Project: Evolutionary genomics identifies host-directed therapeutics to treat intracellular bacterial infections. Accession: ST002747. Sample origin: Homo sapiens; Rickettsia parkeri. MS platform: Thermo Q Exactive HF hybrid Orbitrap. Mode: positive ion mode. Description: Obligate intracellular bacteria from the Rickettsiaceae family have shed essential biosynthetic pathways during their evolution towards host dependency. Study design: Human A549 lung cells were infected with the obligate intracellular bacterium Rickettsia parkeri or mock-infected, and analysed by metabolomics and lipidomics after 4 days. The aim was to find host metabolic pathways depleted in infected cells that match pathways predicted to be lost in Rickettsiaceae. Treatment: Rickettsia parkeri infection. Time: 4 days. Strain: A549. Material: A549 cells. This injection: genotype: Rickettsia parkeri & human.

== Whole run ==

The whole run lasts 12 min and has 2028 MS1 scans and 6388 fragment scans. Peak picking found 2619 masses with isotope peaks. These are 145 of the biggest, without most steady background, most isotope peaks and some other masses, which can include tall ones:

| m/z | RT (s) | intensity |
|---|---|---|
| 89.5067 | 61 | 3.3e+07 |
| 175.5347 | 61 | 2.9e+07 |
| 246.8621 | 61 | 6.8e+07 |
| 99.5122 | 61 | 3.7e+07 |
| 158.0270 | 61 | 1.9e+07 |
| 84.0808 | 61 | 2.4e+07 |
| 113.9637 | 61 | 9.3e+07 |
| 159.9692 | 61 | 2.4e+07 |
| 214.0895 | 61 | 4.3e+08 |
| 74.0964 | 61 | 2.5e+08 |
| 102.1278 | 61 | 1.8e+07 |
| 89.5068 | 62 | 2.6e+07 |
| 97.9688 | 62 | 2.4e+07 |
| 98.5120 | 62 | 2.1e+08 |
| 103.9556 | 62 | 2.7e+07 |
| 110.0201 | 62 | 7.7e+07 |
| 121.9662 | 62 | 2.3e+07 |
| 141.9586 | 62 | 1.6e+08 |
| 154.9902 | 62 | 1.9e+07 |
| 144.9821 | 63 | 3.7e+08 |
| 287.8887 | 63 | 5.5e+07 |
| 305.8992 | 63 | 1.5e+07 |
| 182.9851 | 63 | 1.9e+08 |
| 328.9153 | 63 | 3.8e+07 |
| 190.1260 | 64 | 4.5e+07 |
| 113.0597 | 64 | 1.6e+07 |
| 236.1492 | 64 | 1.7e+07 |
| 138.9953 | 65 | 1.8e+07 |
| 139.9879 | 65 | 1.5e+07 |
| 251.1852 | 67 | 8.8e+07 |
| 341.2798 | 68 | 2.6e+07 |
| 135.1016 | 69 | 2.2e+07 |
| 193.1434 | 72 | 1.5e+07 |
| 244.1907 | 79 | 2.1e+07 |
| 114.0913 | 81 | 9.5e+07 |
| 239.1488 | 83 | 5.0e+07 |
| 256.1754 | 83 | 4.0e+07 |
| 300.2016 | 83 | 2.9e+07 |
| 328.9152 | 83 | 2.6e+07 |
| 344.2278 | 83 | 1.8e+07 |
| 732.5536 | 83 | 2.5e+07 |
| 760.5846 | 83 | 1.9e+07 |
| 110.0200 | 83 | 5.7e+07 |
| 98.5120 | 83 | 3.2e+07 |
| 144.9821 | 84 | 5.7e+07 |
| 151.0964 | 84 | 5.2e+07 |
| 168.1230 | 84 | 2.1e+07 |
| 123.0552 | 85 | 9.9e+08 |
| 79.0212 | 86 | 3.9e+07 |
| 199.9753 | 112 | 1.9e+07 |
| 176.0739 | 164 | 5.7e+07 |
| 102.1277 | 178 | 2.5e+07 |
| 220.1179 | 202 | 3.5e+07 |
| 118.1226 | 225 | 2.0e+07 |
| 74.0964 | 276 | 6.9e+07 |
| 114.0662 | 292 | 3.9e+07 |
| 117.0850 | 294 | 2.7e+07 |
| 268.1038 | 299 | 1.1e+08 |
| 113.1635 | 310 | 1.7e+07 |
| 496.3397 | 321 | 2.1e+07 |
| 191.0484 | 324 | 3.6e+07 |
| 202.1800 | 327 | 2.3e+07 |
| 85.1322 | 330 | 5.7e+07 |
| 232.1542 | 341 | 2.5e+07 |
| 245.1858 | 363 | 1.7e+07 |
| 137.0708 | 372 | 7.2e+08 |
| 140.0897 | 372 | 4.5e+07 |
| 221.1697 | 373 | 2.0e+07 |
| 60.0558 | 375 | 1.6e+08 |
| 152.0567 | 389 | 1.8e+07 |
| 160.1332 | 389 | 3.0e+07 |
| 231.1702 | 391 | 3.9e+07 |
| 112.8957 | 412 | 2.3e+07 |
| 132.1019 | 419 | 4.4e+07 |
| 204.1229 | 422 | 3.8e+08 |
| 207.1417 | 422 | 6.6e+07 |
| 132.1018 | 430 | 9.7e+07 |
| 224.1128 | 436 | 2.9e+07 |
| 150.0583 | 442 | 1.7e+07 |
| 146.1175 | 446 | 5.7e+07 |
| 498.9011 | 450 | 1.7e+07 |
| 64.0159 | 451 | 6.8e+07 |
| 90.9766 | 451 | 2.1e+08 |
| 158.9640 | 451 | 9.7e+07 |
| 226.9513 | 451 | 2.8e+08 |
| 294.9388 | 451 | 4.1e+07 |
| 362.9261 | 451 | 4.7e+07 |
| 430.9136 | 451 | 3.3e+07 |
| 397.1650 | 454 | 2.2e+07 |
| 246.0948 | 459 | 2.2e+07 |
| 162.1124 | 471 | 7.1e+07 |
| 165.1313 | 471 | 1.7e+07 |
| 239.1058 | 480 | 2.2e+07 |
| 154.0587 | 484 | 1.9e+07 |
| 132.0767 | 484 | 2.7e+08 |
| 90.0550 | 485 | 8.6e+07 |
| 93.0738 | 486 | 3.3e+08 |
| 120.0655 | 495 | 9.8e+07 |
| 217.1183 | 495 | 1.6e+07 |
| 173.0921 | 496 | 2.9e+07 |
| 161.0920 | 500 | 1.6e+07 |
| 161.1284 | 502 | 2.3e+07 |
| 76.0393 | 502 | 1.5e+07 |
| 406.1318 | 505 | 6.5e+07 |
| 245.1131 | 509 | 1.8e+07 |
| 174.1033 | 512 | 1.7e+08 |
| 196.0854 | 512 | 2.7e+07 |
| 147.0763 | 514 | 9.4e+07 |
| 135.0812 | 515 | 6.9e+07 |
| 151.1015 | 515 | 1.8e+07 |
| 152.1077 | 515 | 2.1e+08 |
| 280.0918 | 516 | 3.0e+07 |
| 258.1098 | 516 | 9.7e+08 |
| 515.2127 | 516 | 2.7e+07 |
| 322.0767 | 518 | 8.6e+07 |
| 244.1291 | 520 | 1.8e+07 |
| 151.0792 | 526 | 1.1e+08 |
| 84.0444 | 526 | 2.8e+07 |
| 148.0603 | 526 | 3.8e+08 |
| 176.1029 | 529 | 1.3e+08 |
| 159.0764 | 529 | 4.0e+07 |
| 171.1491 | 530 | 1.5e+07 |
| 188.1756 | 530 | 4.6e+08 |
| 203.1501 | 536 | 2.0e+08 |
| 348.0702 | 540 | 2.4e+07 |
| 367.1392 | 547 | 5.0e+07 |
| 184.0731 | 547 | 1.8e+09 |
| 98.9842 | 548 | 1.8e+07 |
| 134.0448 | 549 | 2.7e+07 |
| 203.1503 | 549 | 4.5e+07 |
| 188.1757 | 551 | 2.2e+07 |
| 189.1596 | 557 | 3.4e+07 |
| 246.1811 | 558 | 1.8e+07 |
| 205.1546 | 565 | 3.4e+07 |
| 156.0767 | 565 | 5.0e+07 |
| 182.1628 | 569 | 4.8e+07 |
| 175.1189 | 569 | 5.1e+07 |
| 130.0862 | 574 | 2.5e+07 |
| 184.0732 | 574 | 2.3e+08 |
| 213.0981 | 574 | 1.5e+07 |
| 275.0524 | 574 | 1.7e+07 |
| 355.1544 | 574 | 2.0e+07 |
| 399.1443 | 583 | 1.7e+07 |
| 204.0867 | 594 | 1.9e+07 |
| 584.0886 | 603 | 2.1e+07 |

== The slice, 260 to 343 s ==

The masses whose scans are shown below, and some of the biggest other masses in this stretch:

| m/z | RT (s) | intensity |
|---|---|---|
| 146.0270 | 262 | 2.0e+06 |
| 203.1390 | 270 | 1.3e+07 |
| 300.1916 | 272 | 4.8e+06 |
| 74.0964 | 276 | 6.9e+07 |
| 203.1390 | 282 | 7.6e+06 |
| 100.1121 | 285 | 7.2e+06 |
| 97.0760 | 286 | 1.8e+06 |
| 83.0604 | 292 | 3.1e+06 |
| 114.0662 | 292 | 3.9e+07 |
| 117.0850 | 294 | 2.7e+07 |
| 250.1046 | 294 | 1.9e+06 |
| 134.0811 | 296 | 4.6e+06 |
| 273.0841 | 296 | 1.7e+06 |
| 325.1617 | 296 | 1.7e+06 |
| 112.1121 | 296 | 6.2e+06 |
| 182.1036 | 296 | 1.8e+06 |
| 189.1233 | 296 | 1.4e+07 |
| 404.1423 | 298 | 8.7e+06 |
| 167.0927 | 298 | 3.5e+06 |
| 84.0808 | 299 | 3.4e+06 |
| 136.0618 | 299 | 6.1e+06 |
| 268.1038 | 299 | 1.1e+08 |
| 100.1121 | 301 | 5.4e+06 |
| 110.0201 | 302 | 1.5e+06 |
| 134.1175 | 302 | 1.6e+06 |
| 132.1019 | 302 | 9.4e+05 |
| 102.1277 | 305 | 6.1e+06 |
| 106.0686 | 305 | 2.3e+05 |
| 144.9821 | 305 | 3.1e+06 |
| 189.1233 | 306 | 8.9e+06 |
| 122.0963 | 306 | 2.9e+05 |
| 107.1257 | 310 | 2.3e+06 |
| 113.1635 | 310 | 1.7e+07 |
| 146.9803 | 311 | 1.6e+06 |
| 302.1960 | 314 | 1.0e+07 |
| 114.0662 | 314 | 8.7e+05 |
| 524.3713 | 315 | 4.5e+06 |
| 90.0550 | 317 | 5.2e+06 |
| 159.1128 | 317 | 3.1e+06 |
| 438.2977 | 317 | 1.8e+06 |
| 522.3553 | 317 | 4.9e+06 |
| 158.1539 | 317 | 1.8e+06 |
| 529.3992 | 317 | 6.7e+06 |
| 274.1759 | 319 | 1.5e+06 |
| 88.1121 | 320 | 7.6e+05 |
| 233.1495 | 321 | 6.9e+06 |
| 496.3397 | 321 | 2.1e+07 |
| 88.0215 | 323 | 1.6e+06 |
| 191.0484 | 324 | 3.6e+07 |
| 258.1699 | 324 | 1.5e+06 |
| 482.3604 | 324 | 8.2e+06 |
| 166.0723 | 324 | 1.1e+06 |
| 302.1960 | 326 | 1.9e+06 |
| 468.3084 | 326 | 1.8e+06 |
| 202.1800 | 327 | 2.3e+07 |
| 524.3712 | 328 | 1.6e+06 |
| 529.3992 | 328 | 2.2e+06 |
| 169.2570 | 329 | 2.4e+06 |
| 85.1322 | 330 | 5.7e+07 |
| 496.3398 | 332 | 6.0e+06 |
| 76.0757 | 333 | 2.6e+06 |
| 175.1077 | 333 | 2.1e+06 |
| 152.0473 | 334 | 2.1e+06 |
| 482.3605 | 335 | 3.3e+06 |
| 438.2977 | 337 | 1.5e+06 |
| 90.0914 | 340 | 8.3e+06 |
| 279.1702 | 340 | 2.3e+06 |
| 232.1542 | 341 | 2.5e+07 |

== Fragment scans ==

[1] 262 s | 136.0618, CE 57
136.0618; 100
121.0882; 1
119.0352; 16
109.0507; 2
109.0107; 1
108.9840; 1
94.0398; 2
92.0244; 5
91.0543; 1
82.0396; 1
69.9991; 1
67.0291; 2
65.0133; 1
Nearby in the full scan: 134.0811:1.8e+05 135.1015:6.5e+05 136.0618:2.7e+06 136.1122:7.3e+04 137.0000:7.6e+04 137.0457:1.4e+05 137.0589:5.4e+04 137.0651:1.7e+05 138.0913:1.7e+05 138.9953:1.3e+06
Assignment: Ion formula C5H6N5+; adduct and structure open. Estimated probability 1.00. Class: Imidazopyrimidines.
Assigned peaks:
65.0133 C3HN2+ (loss of C2H5N3)
67.0291 C3H3N2+ (loss of C2H3N3)
92.0244 C4H2N3+ (loss of CH4N2)
94.0398 C4H4N3+ (loss of CH2N2)
109.0507 C4H5N4+ (loss of HCN)
119.0352 C5H3N4+ (loss of NH3)
136.0618 C5H6N5+ precursor

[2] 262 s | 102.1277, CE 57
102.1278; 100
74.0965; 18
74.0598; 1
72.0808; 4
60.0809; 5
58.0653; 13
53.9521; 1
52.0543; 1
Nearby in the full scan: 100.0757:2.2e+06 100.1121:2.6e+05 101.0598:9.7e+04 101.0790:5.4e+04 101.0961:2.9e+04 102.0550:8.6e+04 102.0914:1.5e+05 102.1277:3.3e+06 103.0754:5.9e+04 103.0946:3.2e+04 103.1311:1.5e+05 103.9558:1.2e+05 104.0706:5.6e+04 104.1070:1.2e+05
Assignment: Ion formula C6H16N+; adduct and structure open. Estimated probability 1.00. Class: Organonitrogen compounds.
Assigned peaks:
58.0653 C3H8N+ (loss of C3H8)
60.0809 C3H10N+ (loss of C3H6)
72.0808 C4H10N+ (loss of C2H6)
74.0965 C4H12N+ (loss of C2H4)
102.1278 C6H16N+ precursor

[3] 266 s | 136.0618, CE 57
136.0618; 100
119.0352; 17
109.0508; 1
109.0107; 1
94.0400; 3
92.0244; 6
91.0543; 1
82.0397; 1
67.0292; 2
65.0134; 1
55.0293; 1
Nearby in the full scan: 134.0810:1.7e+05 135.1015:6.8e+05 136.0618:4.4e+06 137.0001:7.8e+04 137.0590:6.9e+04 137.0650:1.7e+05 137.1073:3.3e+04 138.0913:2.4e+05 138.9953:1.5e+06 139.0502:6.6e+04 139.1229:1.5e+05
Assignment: Ion formula C5H6N5+; adduct and structure open. Estimated probability 1.00. Class: Imidazopyrimidines.
Assigned peaks:
67.0292 C3H3N2+ (loss of C2H3N3)
92.0244 C4H2N3+ (loss of CH4N2)
94.0400 C4H4N3+ (loss of CH2N2)
109.0508 C4H5N4+ (loss of HCN)
119.0352 C5H3N4+ (loss of NH3)
136.0618 C5H6N5+ precursor

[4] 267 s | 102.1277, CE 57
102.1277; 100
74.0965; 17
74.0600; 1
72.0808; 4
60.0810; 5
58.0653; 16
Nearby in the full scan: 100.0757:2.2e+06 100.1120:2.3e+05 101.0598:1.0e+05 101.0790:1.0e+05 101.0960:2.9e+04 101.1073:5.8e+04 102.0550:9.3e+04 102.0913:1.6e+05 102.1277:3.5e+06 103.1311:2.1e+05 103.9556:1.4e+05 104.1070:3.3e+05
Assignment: Ion formula C6H16N+; adduct and structure open. Estimated probability 1.00. Class: Organonitrogen compounds.
Assigned peaks:
58.0653 C3H8N+ (loss of C3H8)
60.0810 C3H10N+ (loss of C3H6)
72.0808 C4H10N+ (loss of C2H6)
74.0965 C4H12N+ (loss of C2H4)
102.1277 C6H16N+ precursor

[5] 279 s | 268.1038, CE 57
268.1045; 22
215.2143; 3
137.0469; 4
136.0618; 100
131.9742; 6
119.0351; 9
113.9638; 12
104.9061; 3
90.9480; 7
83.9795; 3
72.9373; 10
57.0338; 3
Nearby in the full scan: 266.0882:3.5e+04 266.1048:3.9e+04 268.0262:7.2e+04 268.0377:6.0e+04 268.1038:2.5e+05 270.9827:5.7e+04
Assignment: [M+H]+ of C10H13N5O4; a weak lead is Adenosine, Nc1ncnc2c1ncn2C1OC(CO)C(O)C1O or something close to it. A better scan would help confirm this. Estimated probability 0.61.
Candidates for C10H13N5O4 [M+H]+, with the chance of each:
Adenosine, Nc1ncnc2c1ncn2C1OC(CO)C(O)C1O, p=0.42
2-(6-aminopurin-9-yl)-5-methoxyoxolane-3,4-diol, COC1OC(n2cnc3c(N)ncnc32)C(O)C1O, p=0.07
other, p=0.51
Assigned peaks:
119.0351 C5H3N4+
136.0618 C5H6N5+
268.1045 C10H14N5O4+ precursor

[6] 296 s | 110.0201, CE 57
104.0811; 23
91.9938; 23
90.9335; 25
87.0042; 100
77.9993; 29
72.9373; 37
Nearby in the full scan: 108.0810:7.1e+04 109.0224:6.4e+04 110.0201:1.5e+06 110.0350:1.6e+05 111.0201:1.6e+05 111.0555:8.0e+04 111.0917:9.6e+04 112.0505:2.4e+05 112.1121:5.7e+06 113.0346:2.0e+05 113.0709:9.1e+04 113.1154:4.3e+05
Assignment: Reads as inorganic or metal-containing ion. A better scan would help confirm this. Estimated probability 0.90.

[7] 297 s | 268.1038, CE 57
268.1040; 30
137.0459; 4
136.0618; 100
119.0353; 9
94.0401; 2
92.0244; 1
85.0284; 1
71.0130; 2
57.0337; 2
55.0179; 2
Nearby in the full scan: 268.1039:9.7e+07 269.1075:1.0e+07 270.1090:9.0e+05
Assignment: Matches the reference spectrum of Adenosine. Formula C10H13N5O4, ion [M+H]+, structure Nc1ncnc2c1ncn2C1OC(CO)C(O)C1O. (Purine nucleosides).
Assigned peaks:
55.0179 C3H3O+
57.0337 C3H5O+
71.0130 C3H3O2+
92.0244 C4H2N3+
94.0401 C4H4N3+
119.0353 C5H3N4+
136.0618 C5H6N5+ protonated adenine
137.0459 C5H5N4O+
268.1040 C10H14N5O4+ precursor

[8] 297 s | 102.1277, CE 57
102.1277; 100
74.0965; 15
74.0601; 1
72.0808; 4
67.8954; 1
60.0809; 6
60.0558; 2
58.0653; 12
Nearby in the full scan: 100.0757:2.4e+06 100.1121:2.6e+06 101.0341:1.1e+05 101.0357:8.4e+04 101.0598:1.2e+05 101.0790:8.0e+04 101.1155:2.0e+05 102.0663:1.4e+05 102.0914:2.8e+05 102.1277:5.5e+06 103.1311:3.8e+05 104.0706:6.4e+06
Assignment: Ion formula C6H16N+; adduct and structure open. Estimated probability 1.00. Class: Organonitrogen compounds.
Assigned peaks:
58.0653 C3H8N+ (loss of C3H8)
60.0809 C3H10N+ (loss of C3H6)
72.0808 C4H10N+ (loss of C2H6)
74.0965 C4H12N+ (loss of C2H4)
102.1277 C6H16N+ precursor

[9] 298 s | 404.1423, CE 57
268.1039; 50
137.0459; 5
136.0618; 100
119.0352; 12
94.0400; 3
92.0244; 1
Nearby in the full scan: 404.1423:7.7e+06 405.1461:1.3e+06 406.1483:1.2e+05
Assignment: Candidate ion formulas, none certain: C15H18N9O5+ 0.81. Top candidate: [M+H]+ of C15H17N9O5. If C15H18N9O5+: fragment formulas: 268.1039 C10H14N5O4+, 137.0459 C5H5N4O+, 136.0618 C5H6N5+, 119.0352 C5H3N4+. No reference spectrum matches.

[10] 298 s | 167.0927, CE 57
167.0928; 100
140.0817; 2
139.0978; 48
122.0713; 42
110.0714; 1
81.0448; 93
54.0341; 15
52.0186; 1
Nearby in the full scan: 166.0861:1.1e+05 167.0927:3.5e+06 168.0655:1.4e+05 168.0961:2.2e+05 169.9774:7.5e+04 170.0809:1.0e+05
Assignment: Ion formula C7H11N4O+; adduct and structure open. Estimated probability 0.99. Class: Diazines.
Assigned peaks:
54.0341 C3H4N+
81.0448 C4H5N2+ (loss of C3H6N2O)
122.0713 C6H8N3+ (loss of CH3NO)
139.0978 C6H11N4+ (loss of CO)
167.0928 C7H11N4O+ precursor

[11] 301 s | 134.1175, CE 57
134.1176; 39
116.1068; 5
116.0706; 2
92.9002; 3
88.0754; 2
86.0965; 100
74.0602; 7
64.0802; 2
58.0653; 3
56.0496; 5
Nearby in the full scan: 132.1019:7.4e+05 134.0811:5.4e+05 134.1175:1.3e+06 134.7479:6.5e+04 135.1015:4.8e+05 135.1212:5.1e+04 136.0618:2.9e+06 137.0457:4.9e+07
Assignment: Ion formula C6H16NO2+; adduct and structure open. Estimated probability 1.00. Class: Organonitrogen compounds.
Assigned peaks:
56.0496 C3H6N+
74.0602 C3H8NO+ (loss of C3H8O)
86.0965 C5H12N+ (loss of CH4O2)
116.1068 C6H14NO+ (loss of H2O)
134.1176 C6H16NO2+ precursor

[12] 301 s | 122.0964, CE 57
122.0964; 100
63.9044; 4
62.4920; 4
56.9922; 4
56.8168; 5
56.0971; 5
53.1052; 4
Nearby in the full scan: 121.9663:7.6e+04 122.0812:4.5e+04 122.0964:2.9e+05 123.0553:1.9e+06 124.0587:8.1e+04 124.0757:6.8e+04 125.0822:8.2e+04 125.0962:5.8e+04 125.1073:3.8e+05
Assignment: Ion formula C8H12N+; adduct and structure open. A better scan would help confirm this.

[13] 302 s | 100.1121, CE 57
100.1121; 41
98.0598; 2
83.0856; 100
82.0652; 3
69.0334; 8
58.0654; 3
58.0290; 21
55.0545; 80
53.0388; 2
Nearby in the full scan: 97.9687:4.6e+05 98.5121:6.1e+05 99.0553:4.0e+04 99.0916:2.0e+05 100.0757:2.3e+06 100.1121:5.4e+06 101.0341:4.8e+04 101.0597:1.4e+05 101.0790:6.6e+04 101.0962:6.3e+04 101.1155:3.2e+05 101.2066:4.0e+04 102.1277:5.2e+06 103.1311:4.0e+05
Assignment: [M+H]+ of Cyclohexylamine (C6H13N); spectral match. NC1CCCCC1. (Organonitrogen compounds).
Assigned peaks:
55.0545 C4H7+ (loss of C2H7N)
83.0856 C6H11+ (loss of NH3)
100.1121 C6H14N+ precursor

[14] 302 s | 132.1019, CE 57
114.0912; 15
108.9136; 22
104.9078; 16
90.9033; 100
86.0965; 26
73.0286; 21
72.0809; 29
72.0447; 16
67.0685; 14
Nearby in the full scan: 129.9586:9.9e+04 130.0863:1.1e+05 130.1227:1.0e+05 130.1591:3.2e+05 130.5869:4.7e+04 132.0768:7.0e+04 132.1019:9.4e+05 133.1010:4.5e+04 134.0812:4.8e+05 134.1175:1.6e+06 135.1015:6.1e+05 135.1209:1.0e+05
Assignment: Ion C6H14NO2+, likely [M+H]+ of C6H13NO2; structure open. Much of the strong signal is not assigned to this ion.

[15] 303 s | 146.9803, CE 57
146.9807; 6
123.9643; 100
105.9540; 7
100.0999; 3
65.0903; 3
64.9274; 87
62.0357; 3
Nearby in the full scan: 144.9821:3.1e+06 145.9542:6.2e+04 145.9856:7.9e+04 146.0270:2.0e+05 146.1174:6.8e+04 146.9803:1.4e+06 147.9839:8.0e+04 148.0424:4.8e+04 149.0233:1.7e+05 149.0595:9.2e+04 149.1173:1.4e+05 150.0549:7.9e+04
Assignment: Reads as inorganic or metal-containing ion. Estimated probability 0.80.

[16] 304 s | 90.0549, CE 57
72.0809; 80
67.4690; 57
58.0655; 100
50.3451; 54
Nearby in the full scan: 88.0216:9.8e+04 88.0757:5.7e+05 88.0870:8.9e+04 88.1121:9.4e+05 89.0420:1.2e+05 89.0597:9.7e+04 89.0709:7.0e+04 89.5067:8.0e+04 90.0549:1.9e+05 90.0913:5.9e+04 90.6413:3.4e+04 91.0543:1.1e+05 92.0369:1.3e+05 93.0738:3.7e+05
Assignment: Ion formula C3H8NO2+; adduct and structure open. Much of the strong signal is not assigned to this ion.

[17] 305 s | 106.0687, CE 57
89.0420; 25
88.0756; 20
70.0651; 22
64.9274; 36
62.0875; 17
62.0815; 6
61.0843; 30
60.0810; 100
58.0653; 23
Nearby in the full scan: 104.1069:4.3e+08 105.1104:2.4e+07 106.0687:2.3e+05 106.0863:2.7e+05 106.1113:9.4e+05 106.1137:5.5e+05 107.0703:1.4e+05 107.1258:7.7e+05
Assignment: By mass alone: 60.0810 C3H10N+, 58.0653 C3H8N+. No formula scored well. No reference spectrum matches. The spectrum may be mixed.

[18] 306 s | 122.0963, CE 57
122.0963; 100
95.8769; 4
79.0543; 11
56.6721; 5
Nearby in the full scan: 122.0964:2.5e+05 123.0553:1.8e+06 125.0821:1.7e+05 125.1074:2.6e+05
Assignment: Ion formula C8H12N+; adduct and structure open. A better scan would help confirm this. Estimated probability 0.98.
Assigned peaks:
79.0543 C6H7+ (loss of C2H5N)
122.0963 C8H12N+ precursor

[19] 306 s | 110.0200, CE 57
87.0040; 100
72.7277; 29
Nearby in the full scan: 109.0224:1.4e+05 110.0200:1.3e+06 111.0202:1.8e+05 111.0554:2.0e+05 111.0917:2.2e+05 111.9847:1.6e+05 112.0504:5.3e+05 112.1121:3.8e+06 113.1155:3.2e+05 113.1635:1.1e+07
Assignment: Reads as inorganic or metal-containing ion. A better scan would help confirm this. Estimated probability 0.90.

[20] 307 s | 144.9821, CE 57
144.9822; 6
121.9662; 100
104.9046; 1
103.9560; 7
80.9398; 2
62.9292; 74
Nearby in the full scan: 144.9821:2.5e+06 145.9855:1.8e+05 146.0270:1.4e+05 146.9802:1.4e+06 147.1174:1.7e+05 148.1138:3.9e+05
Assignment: Reads as inorganic or metal-containing ion. Estimated probability 0.80.

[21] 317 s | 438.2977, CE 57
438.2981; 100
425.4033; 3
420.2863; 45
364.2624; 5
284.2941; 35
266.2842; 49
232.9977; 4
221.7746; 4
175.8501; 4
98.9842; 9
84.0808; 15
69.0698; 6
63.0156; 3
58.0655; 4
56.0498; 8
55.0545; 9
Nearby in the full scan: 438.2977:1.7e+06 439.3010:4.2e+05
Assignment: Level 3: C21H44NO6P | [M+H]+ | LPE O-16:1 or isomer. Belongs to ether lysophosphatidylethanolamine.
Assigned peaks:
84.0808 C5H10N+
98.9842 H4O4P+
266.2842 C18H36N+
284.2941 C18H38NO+
420.2863 C21H43NO5P+ (loss of H2O)
438.2981 C21H45NO6P+ precursor

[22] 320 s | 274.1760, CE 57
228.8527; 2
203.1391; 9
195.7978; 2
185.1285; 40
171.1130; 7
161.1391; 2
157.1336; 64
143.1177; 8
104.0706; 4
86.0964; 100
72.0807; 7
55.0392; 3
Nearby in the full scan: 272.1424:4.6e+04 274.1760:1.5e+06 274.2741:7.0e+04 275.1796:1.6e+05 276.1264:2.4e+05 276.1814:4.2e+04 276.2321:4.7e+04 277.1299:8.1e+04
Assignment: Ion C12H24N3O4+, likely [M+H]+ of C12H23N3O4; structure open. Estimated probability 0.98. Class: Polypeptides.
Candidates for C12H23N3O4 [M+H]+, with the chance of each:
Ile-Ala-Ala, CCC(C)C(N)C(=O)NC(C)C(=O)NC(C)C(=O)O, p=0.13
Leu-Ala-Ala, CC(C)CC(N)C(=O)NC(C)C(=O)NC(C)C(=O)O, p=0.07
Ala-Ile-Ala, CCC(C)C(NC(=O)C(C)N)C(=O)NC(C)C(=O)O, p=0.05
Ala-Leu-Ala, CC(C)CC(NC(=O)C(C)N)C(=O)NC(C)C(=O)O, p=0.03
other, p=0.72
Assigned peaks:
72.0807 C4H10N+
86.0964 C5H12N+
104.0706 C4H10NO2+
143.1177 C7H15N2O+
157.1336 C8H17N2O+
171.1130 C8H15N2O2+
185.1285 C9H17N2O2+ (loss of C3H7NO2)
203.1391 C9H19N2O3+ (loss of C3H5NO)

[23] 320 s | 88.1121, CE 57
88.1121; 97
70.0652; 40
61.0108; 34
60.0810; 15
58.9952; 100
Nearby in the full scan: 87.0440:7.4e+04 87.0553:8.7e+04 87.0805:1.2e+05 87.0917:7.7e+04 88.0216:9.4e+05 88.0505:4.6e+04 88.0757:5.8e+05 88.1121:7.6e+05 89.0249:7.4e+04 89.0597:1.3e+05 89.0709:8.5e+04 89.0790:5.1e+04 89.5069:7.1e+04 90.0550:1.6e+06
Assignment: Tentative composition C5H14N+. A better scan would help confirm this. The spectrum may be mixed.

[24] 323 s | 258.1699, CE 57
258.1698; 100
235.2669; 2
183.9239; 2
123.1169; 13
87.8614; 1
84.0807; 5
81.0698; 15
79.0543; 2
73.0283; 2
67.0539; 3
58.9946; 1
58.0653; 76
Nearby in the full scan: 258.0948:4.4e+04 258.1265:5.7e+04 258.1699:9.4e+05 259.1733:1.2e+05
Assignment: Ion formula C13H24NO4+; adduct and structure open. Estimated probability 1.00.
Assigned peaks:
58.0653 C3H8N+
67.0539 C5H7+
81.0698 C6H9+
84.0807 C5H10N+
123.1169 C9H15+
258.1698 C13H24NO4+ precursor

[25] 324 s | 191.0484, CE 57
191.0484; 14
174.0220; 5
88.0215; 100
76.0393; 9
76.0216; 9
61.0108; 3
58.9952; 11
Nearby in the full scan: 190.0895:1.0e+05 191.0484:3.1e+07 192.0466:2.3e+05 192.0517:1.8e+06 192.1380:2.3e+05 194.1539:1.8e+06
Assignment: Ion C6H11N2O3S+, likely [M+H]+ of C6H10N2O3S; structure open. Estimated probability 1.00. Class: Carboxylic acids and derivatives.
Candidates for C6H10N2O3S [M+H]+, with the chance of each:
2-[[(4R)-1,3-thiazolidine-4-carbonyl]amino]acetic acid, O=C(O)CNC(=O)C1CSCN1 (in silico), p=0.19
other, p=0.81
Assigned peaks:
58.9952 C2H3S+
76.0216 C2H6NS+
76.0393 C2H6NO2+
88.0215 C3H6NS+
174.0220 C6H8NO3S+ (loss of NH3)
191.0484 C6H11N2O3S+ precursor

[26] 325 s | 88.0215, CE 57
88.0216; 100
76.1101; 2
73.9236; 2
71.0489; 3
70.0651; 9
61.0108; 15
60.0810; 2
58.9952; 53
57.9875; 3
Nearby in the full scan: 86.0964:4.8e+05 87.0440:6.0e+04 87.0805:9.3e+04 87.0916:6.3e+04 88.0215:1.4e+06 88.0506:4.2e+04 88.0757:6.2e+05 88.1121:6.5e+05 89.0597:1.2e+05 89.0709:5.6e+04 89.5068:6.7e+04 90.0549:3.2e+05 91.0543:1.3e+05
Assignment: Appears at about the same time as scan 25, which has this ion among its fragments, so it may be a piece formed before the scan. Going by this scan only: Ion formula C3H6NS+; adduct and structure open. May be an in-source fragment. Estimated probability 1.00.
Assigned peaks:
58.9952 C2H3S+ (loss of CH3N)
61.0108 C2H5S+ (loss of HCN)
88.0216 C3H6NS+ precursor

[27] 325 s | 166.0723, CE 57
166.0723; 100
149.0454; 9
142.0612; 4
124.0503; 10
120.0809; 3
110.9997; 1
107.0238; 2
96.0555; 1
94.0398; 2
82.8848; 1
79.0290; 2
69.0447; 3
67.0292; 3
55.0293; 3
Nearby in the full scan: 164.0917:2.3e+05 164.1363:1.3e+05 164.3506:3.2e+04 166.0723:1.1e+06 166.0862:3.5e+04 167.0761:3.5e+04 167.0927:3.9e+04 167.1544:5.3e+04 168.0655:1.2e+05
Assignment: 7-MeG, C6H7N5O, [M+H]+, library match (level 2). SMILES Cn1cnc2[nH]c(=N)nc(O)c21 A positional isomer or stereoisomer could give the same spectrum. Belongs to Imidazopyrimidines.
Assigned peaks:
55.0293 C2H3N2+
67.0292 C3H3N2+ (loss of C3H5N3O)
69.0447 C3H5N2+ (loss of C3H3N3O)
79.0290 C4H3N2+ (loss of C2H5N3O)
94.0398 C4H4N3+ (loss of C2H4N2O)
96.0555 C4H6N3+ (loss of C2H2N2O)
107.0238 C5H3N2O+ (loss of CH5N3)
124.0503 C5H6N3O+ (loss of CH2N2)
149.0454 C6H5N4O+ (loss of NH3)
166.0723 C6H8N5O+ precursor

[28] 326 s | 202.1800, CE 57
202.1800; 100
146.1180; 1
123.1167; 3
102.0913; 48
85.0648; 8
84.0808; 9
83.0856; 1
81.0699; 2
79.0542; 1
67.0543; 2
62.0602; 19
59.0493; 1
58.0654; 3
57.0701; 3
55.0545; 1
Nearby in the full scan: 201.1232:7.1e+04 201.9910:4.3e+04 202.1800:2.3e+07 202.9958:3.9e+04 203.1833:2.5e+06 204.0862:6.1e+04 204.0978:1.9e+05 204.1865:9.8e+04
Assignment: [M+H]+ of 4-Hydroxy-1-(2-hydroxyethyl)-2,2,6,6-tetramethylpiperidine (C11H23NO2); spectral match. CC1(C)CC(O)CC(C)(C)N1CCO.
Assigned peaks:
55.0545 C4H7+
57.0701 C4H9+
58.0654 C3H8N+
59.0493 C3H7O+
62.0602 C2H8NO+
67.0543 C5H7+
81.0699 C6H9+
83.0856 C6H11+
84.0808 C5H10N+ tetrahydropyridinium (piperidine type)
85.0648 C5H9O+
102.0913 C5H12NO+
123.1167 C9H15+
146.1180 C7H16NO2+ (loss of C4H8)
202.1800 C11H24NO2+ precursor

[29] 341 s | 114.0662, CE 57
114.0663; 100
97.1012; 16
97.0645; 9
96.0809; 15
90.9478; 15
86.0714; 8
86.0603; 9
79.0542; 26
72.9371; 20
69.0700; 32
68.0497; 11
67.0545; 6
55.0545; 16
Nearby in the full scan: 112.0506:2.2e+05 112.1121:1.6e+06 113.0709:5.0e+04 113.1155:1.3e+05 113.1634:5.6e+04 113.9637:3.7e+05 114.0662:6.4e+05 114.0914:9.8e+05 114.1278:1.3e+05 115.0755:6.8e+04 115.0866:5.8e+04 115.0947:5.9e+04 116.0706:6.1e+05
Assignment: Ion formula C4H8N3O+; adduct and structure open. The spectrum may be mixed.

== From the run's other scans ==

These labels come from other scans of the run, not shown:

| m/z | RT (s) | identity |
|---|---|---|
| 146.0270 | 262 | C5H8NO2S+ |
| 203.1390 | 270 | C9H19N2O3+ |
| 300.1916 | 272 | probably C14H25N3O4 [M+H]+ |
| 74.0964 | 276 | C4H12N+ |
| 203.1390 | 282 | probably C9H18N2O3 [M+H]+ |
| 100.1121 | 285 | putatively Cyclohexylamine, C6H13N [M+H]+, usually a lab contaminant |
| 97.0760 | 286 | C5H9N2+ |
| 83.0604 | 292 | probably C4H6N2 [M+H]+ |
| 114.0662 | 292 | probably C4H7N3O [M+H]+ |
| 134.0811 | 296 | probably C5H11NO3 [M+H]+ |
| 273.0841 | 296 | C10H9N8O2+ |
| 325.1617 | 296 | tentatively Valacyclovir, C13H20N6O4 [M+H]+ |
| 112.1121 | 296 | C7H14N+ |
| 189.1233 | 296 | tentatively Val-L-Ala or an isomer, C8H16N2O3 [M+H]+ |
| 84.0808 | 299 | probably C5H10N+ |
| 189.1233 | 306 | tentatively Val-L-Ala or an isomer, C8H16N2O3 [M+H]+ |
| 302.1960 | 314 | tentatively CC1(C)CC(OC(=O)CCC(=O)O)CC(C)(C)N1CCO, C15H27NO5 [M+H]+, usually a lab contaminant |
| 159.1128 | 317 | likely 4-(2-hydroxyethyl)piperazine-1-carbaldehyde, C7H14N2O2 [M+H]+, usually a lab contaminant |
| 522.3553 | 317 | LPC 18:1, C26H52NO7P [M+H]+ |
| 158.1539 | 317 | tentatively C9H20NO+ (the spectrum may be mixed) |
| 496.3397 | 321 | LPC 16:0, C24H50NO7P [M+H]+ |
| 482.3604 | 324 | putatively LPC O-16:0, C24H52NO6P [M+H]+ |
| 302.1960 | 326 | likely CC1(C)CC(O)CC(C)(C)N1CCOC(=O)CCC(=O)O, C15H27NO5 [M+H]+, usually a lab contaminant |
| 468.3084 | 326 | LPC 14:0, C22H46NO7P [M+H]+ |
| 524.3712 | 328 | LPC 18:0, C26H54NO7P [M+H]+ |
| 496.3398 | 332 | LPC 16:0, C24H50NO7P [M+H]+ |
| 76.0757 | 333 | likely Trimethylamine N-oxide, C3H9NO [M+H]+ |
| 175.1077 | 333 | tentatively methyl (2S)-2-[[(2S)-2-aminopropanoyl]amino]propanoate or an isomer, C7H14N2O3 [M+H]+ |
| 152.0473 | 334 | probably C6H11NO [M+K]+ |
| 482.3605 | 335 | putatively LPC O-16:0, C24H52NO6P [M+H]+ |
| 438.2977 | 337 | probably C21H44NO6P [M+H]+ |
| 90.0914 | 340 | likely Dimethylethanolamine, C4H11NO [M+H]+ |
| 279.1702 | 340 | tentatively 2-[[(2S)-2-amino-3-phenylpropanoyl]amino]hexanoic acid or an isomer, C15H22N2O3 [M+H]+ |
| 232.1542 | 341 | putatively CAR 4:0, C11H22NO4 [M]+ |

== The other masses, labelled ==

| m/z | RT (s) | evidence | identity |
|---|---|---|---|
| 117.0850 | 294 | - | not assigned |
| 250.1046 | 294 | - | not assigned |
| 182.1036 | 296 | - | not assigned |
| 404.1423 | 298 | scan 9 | not assigned |
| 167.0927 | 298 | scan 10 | C7H11N4O+ |
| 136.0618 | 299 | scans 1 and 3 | C5H6N5+ |
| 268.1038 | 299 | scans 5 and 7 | putatively Adenosine, C10H13N5O4 [M+H]+ |
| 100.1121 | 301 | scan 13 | putatively Cyclohexylamine, C6H13N [M+H]+, usually a lab contaminant |
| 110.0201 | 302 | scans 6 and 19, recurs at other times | probably an inorganic or metal-containing ion (perhaps background, or a peak's tail) |
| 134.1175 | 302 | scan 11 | C6H16NO2+ |
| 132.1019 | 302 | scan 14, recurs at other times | probably C6H13NO2 [M+H]+ (the spectrum may be mixed) (perhaps background, or a peak's tail) |
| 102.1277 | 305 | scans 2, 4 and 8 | C6H16N+ |
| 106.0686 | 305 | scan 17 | not assigned |
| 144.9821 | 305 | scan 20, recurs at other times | probably an inorganic or metal-containing ion (perhaps background, or a peak's tail) |
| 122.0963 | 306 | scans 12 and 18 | probably C8H12N+ |
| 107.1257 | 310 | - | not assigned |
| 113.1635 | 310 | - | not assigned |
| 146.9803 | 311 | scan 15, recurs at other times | probably an inorganic or metal-containing ion (perhaps background, or a peak's tail) |
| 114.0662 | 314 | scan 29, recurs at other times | probably C4H8N3O+ (the spectrum may be mixed) (perhaps background, or a peak's tail) |
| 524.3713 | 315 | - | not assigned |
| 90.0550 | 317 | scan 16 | probably C3H8NO2+ (the spectrum may be mixed) |
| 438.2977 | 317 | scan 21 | tentatively LPE O-16:1 or an isomer, C21H44NO6P [M+H]+ |
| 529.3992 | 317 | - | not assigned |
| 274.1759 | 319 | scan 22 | probably C12H23N3O4 [M+H]+ |
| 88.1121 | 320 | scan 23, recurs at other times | tentatively C5H14N+ (the spectrum may be mixed) (perhaps background, or a peak's tail) |
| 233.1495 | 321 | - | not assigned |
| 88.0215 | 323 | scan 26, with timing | C3H6NS+, probably an in-source fragment of the molecule that gives 191.0484 (C6H10N2O3S) |
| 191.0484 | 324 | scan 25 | probably C6H10N2O3S [M+H]+ |
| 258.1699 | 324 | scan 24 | C13H24NO4+ |
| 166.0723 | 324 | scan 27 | putatively 7-MeG, C6H7N5O [M+H]+ |
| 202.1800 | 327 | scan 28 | putatively 4-Hydroxy-1-(2-hydroxyethyl)-2,2,6,6-tetramethylpiperidine, C11H23NO2 [M+H]+, usually a lab contaminant |
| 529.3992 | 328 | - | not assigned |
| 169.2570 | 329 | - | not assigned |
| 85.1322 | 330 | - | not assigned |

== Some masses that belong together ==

- At 324 s, 2 masses probably come from one molecule, C6H10N2O3S: 191.0484 [M+H]+ and 88.0215 fragment.